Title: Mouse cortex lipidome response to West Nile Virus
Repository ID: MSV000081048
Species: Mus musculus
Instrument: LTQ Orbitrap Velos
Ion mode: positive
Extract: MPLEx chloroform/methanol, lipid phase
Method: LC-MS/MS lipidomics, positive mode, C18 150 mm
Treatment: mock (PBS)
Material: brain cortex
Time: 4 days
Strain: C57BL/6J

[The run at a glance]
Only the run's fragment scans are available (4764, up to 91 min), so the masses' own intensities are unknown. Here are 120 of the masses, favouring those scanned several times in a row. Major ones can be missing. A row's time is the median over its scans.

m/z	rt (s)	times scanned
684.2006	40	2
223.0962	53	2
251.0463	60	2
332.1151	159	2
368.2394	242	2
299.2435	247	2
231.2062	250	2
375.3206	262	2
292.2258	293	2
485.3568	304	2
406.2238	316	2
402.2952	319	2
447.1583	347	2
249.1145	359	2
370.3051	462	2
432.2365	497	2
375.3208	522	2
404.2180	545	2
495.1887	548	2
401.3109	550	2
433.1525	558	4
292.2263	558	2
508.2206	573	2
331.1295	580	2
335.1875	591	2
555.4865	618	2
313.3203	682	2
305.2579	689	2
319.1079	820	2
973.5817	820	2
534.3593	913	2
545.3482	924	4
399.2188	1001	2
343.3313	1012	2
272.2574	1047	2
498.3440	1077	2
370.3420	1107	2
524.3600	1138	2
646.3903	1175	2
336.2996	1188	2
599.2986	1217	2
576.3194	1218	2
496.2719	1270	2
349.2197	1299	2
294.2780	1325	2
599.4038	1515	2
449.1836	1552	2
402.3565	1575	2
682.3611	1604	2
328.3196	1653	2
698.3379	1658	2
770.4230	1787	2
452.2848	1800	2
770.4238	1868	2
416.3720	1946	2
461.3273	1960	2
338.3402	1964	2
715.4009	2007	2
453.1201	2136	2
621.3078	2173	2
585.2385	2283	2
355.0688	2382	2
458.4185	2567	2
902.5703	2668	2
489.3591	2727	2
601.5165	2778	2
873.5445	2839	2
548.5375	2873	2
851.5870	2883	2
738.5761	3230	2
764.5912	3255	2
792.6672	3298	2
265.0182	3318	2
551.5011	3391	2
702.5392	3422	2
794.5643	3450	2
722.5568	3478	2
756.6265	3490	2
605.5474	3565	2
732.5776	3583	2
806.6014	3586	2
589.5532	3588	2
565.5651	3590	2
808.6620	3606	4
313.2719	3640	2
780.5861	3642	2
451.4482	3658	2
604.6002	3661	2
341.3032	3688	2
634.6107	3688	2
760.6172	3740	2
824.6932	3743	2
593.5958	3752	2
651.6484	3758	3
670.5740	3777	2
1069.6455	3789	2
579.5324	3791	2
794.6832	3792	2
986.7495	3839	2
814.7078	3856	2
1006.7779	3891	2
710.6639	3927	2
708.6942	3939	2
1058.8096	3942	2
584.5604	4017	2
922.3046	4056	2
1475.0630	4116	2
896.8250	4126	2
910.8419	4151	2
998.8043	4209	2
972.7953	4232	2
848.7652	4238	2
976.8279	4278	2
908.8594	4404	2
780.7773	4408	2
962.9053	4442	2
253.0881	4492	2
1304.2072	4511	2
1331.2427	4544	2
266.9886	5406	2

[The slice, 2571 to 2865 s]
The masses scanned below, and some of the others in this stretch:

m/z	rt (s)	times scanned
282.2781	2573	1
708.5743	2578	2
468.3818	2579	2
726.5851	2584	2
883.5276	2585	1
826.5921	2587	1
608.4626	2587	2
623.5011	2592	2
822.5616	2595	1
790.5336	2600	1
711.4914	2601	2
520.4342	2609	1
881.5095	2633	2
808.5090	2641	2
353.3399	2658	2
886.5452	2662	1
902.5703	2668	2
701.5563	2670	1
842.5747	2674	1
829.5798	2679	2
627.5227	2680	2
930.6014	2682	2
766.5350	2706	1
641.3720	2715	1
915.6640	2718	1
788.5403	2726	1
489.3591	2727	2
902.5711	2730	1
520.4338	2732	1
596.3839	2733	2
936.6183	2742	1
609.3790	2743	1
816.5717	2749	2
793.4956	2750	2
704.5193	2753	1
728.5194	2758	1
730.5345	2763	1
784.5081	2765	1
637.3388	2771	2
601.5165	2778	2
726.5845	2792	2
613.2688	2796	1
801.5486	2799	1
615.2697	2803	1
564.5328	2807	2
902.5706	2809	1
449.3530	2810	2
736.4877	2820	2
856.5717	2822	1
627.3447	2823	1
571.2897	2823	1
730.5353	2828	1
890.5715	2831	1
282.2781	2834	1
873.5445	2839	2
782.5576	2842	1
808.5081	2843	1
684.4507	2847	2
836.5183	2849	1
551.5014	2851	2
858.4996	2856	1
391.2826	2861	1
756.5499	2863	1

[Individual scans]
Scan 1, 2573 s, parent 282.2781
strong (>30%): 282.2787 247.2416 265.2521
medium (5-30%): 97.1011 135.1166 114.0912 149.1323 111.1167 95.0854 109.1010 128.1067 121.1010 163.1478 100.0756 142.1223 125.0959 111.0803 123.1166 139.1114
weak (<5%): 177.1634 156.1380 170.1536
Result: Tentatively the lipid FA 18:1 amide (C18H35NO, [M+H]+).
Fragment ions:
- 95.0854: C7H11+ loss of C11H25NO
- 97.1011: C7H13+ loss of C11H23NO
- 100.0756: C5H10NO+ loss of C13H26
- 109.1010: C8H13+ loss of C10H23NO
- 111.0803: C7H11O+ loss of C11H25N
- 111.1167: C8H15+ loss of C10H21NO
- 114.0912: C6H12NO+ loss of C12H24
- 121.1010: C9H13+
- 123.1166: C9H15+ loss of C9H21NO
- 125.0959: C8H13O+ loss of C10H23N
- 128.1067: C7H14NO+ loss of C11H22
- 135.1166: C10H15+
- 139.1114: C9H15O+ loss of C9H21N
- 142.1223: C8H16NO+ loss of C10H20
- 149.1323: C11H17+
- 156.1380: C9H18NO+ loss of C9H18
- 170.1536: C10H20NO+ loss of C8H16
- 247.2416: C18H31+ loss of H2O + NH3
- 265.2521: C18H33O+ loss of NH3
- 282.2787: C18H36NO+ (precursor)

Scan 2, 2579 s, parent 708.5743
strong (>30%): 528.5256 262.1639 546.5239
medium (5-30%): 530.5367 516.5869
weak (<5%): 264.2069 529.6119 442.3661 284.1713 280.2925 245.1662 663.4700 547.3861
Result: Tentative composition C42H78NO7+. This scan alone may not settle the call.
Fragment ions:
- 262.1639: C12H24NO5+
- 528.5256: C37H68O+•
- 546.5239: C36H68NO2+ loss of C6H10O5

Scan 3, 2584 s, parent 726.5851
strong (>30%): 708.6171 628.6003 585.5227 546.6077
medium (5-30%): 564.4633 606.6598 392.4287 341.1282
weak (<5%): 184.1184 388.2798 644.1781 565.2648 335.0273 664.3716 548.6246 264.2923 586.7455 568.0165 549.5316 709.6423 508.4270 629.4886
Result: Ion formula C42H80NO8+; adduct and structure open. Likely class: Sphingolipids. This scan alone may not settle the call.
Fragment ions:
- 564.4633: C34H62NO5+ loss of C8H18O3
- 585.5227: C39H69O3+

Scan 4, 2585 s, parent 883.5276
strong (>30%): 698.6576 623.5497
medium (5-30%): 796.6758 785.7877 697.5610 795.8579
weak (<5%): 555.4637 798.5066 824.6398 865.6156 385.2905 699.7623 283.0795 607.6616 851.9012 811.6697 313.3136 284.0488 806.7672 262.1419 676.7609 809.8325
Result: Ion formula C47H80O13P+; adduct and structure open. This scan alone may not settle the call. Some main peaks are unassigned, so the spectrum may be mixed.

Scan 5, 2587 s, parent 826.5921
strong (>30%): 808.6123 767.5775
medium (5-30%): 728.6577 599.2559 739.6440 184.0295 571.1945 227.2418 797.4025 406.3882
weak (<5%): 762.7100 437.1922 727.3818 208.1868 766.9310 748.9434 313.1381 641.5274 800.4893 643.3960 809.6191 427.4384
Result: Tentative composition C46H85NO9P+. This scan alone may not settle the call. Some main peaks are unassigned, so the spectrum may be mixed.

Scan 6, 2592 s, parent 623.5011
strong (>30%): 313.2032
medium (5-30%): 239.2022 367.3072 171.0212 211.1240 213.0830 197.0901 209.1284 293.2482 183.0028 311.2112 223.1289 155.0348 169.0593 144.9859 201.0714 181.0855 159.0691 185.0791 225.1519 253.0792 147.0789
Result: Ion formula C41H67O4+; adduct and structure open. This scan alone may not settle the call. Some main peaks are unassigned, so the spectrum may be mixed.

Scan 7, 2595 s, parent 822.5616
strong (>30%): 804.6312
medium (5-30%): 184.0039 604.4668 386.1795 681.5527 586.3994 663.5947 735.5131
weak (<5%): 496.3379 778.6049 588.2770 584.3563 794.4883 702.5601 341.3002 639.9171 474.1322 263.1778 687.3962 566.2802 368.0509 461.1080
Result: Tentative composition C46H81NO9P+. This scan alone may not settle the call. Some main peaks are unassigned, so the spectrum may be mixed.

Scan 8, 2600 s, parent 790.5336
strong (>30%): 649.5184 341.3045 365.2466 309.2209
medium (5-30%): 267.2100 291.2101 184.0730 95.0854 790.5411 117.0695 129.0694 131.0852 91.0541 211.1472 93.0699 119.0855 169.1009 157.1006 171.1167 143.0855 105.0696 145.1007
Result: Tentative composition C45H77NO8P+.
Fragment ions:
- 91.0541: C7H7+
- 93.0699: C7H9+
- 95.0854: C7H11+
- 105.0696: C8H9+
- 117.0695: C9H9+
- 119.0855: C9H11+
- 129.0694: C10H9+
- 131.0852: C10H11+
- 143.0855: C11H11+
- 145.1007: C11H13+
- 157.1006: C12H13+
- 169.1009: C13H13+
- 171.1167: C13H15+
- 184.0730: C5H15NO4P+
- 211.1472: C16H19+
- 267.2100: C20H27+
- 291.2101: C22H27+
- 309.2209: C22H29O+
- 341.3045: C21H41O3+
- 365.2466: C25H33O2+
- 649.5184: C43H69O4+ loss of C2H8NO4P
- 790.5411: C45H77NO8P+ (precursor)

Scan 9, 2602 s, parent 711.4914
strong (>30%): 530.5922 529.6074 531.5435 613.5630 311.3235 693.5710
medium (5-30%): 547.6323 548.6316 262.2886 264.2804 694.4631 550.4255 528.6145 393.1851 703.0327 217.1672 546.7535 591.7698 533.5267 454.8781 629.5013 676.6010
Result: Tentative composition C42H67N2O7+. Some main peaks are unassigned, so the spectrum may be mixed.

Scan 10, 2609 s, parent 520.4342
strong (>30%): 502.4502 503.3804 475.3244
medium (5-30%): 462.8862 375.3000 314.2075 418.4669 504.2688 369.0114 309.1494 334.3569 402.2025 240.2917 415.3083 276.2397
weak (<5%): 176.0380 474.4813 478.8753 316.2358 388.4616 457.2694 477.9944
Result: Tentative composition C32H58NO4+. This scan alone may not settle the call. Some main peaks are unassigned, so the spectrum may be mixed.

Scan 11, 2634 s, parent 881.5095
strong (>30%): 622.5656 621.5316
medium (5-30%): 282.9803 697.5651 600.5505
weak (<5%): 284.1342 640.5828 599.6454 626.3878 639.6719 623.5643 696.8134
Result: C45H79NaO13P+; most likely C45H79O13P as [M+Na]+. No structure assigned. Likely class: Glycerophospholipids. This scan alone may not settle the call.

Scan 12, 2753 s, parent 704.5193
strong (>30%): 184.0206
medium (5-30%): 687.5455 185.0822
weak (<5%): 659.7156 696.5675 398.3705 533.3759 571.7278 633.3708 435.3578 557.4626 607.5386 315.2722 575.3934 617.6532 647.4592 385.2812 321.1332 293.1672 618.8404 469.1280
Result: Tentative composition C38H75NO8P+.

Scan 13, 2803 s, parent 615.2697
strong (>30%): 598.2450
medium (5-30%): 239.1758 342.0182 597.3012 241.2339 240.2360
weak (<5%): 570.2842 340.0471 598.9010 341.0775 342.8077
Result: Precursor loses NH3 to 598.2450. Formula candidates: C23H43N4O15+ 0.49. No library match.

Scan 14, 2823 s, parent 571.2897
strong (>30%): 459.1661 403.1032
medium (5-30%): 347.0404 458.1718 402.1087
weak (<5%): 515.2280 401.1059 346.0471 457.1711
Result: [M+Na]+ of C27H50O7P2; best candidate, uncertain: Belfosdil, CCCCOP(=O)(CC(CCOc1ccccc1)CP(=O)(OCCCC)OCCCC)OCCCC.
Structure candidates for C27H50O7P2 [M+Na]+, most likely first:
- Belfosdil, CCCCOP(=O)(CC(CCOc1ccccc1)CP(=O)(OCCCC)OCCCC)OCCCC (0.57)
- not listed (0.43)
Fragment ions:
- 347.0404: C11H18NaO7P2+
- 403.1032: C15H26NaO7P2+ loss of C12H24
- 459.1661: C19H34NaO7P2+ loss of C8H16

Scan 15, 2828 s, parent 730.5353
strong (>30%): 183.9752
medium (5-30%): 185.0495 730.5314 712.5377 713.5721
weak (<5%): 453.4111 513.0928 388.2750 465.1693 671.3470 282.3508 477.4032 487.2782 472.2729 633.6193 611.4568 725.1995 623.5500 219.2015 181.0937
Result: Tentative composition C40H77NO8P+. This scan alone may not settle the call.

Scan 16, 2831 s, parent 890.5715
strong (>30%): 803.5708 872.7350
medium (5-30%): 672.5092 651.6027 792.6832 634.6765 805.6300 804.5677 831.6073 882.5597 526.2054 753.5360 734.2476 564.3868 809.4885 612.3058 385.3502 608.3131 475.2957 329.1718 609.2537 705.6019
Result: Tentative composition C46H85NO13P+. This ion alone may not settle the call.

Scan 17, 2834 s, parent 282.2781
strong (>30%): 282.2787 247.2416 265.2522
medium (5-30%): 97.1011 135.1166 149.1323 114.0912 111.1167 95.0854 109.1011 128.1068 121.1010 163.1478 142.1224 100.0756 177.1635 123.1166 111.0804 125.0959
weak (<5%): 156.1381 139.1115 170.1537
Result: Tentatively the lipid FA 18:1 amide (C18H35NO, [M+H]+).
Fragment ions:
- 95.0854: C7H11+ loss of C11H25NO
- 97.1011: C7H13+ loss of C11H23NO
- 100.0756: C5H10NO+ loss of C13H26
- 109.1011: C8H13+ loss of C10H23NO
- 111.0804: C7H11O+ loss of C11H25N
- 111.1167: C8H15+ loss of C10H21NO
- 114.0912: C6H12NO+ loss of C12H24
- 121.1010: C9H13+
- 123.1166: C9H15+ loss of C9H21NO
- 125.0959: C8H13O+ loss of C10H23N
- 128.1068: C7H14NO+ loss of C11H22
- 135.1166: C10H15+
- 139.1115: C9H15O+ loss of C9H21N
- 142.1224: C8H16NO+ loss of C10H20
- 149.1323: C11H17+
- 156.1381: C9H18NO+ loss of C9H18
- 170.1537: C10H20NO+ loss of C8H16
- 247.2416: C18H31+ loss of H2O + NH3
- 265.2522: C18H33O+ loss of NH3
- 282.2787: C18H36NO+ (precursor)

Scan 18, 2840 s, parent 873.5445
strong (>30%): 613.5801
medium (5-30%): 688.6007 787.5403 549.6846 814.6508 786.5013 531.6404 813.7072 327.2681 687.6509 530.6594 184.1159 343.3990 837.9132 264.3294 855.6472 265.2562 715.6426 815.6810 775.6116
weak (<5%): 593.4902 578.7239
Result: Tentatively the lipid PI 37:4 (C46H81O13P, [M+H]+). This scan alone may not settle the call.
Fragment ions:
- 327.2681: C23H35O+
- 688.6007: C44H80O5+•
- 786.5013: C42H75O11P+•

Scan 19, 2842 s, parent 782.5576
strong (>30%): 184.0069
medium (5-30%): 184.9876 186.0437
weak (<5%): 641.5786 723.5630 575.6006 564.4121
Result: Tentative composition C44H79NO8P+. The selected precursor is its M+2 isotope peak.

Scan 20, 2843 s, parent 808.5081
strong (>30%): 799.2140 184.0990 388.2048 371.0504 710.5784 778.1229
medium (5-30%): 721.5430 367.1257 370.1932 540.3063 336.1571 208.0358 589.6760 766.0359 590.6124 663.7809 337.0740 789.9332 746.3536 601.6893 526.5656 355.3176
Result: Tentative composition C44H75NO10P+. This scan alone may not settle the call.

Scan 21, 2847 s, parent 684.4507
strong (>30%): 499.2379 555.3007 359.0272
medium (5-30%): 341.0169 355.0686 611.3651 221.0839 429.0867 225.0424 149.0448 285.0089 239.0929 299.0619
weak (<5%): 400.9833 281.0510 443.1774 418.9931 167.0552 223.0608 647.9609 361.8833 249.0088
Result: Likely siloxane background ion.

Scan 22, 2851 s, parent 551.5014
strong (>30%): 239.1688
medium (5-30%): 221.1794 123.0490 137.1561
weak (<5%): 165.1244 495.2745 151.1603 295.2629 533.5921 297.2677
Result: Ion formula C35H67O4+; adduct and structure open. This scan alone may not settle the call.

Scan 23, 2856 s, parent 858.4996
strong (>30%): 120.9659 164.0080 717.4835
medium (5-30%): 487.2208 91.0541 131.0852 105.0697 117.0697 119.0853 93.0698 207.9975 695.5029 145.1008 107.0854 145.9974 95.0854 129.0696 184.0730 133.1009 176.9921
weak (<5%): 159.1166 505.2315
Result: Tentative composition C49H74NNaO8P+. Likely class: Glycerophospholipids.
Fragment ions:
- 91.0541: C7H7+
- 93.0698: C7H9+
- 95.0854: C7H11+
- 105.0697: C8H9+
- 107.0854: C8H11+
- 117.0697: C9H9+
- 119.0853: C9H11+
- 129.0696: C10H9+
- 131.0852: C10H11+
- 133.1009: C10H13+
- 145.1008: C11H13+
- 145.9974: C2H6NNaO3P+
- 159.1166: C12H15+
- 164.0080: C2H8NNaO4P+
- 176.9921: C3H7NaO5P+
- 207.9975: C3H8NNaO6P+
- 487.2208: C25H37NaO6P+
- 717.4835: C47H66NaO4+ loss of C2H8NO4P

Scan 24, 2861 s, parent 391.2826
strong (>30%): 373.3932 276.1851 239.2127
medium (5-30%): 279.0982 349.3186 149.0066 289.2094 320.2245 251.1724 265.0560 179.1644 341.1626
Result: Tentative composition C24H39O4+. This scan alone may not settle the call.

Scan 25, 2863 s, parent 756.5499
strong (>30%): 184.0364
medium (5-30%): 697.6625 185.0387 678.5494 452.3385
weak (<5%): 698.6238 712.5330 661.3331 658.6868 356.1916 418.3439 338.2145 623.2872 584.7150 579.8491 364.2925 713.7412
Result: Tentatively the lipid PC 34:3 (C42H78NO8P, [M+H]+).
Fragment ions:
- 184.0364: C4H11NO5P+

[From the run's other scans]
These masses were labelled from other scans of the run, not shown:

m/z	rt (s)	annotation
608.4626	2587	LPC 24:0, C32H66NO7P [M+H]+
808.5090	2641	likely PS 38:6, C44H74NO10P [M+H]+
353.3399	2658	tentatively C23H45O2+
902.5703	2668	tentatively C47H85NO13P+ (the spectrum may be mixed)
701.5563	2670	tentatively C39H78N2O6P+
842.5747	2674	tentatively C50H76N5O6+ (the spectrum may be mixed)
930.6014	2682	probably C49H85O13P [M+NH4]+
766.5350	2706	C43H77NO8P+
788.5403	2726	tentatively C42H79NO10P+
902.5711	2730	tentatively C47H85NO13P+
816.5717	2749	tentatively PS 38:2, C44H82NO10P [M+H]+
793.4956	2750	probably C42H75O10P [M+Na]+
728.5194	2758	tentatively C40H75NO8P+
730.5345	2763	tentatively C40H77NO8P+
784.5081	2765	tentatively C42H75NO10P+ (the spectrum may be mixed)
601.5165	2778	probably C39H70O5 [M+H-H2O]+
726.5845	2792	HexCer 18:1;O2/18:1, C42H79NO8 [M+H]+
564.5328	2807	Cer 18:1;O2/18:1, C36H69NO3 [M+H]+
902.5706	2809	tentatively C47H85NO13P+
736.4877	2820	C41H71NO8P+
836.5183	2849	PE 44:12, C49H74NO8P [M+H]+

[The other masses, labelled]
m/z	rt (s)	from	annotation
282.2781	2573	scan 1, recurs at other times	tentatively FA 18:1 amide, C18H35NO [M+H]+, usually a lab contaminant (perhaps background, or a peak's tail)
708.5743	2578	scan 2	tentatively C42H78NO7+
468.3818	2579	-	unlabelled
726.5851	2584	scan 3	probably C42H80NO8+
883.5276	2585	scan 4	probably C47H80O13P+ (the spectrum may be mixed)
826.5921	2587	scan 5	tentatively C46H85NO9P+ (the spectrum may be mixed)
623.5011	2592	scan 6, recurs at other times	probably C41H67O4+ (the spectrum may be mixed) (perhaps background, or a peak's tail)
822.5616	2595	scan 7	tentatively C46H81NO9P+ (the spectrum may be mixed)
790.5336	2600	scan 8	tentatively C45H77NO8P+
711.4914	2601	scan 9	tentatively C42H67N2O7+ (the spectrum may be mixed)
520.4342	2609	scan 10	tentatively C32H58NO4+ (the spectrum may be mixed)
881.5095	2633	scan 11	probably C45H79O13P [M+Na]+
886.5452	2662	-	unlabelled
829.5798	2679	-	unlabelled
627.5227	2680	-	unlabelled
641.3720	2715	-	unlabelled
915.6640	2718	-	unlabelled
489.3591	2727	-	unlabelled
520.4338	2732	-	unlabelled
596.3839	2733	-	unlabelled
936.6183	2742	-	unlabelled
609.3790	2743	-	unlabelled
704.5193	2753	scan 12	tentatively C38H75NO8P+
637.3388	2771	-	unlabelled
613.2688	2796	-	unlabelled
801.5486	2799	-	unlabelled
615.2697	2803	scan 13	unlabelled
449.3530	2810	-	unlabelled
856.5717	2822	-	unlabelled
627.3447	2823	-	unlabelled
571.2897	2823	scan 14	tentatively Belfosdil, C27H50O7P2 [M+Na]+
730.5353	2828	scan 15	tentatively C40H77NO8P+
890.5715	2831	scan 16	tentatively C46H85NO13P+
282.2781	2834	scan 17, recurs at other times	tentatively FA 18:1 amide, C18H35NO [M+H]+, usually a lab contaminant (perhaps background, or a peak's tail)
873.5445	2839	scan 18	tentatively PI 37:4, C46H81O13P [M+H]+
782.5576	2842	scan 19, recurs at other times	perhaps an isotope peak of C44H79NO8P+ (perhaps background, or a peak's tail)
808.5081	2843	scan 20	tentatively C44H75NO10P+
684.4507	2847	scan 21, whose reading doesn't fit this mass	unlabelled
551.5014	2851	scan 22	probably C35H67O4+
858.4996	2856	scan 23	tentatively C49H74NNaO8P+
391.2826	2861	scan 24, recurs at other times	tentatively C24H39O4+ (perhaps background, or a peak's tail)
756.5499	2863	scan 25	tentatively PC 34:3, C42H78NO8P [M+H]+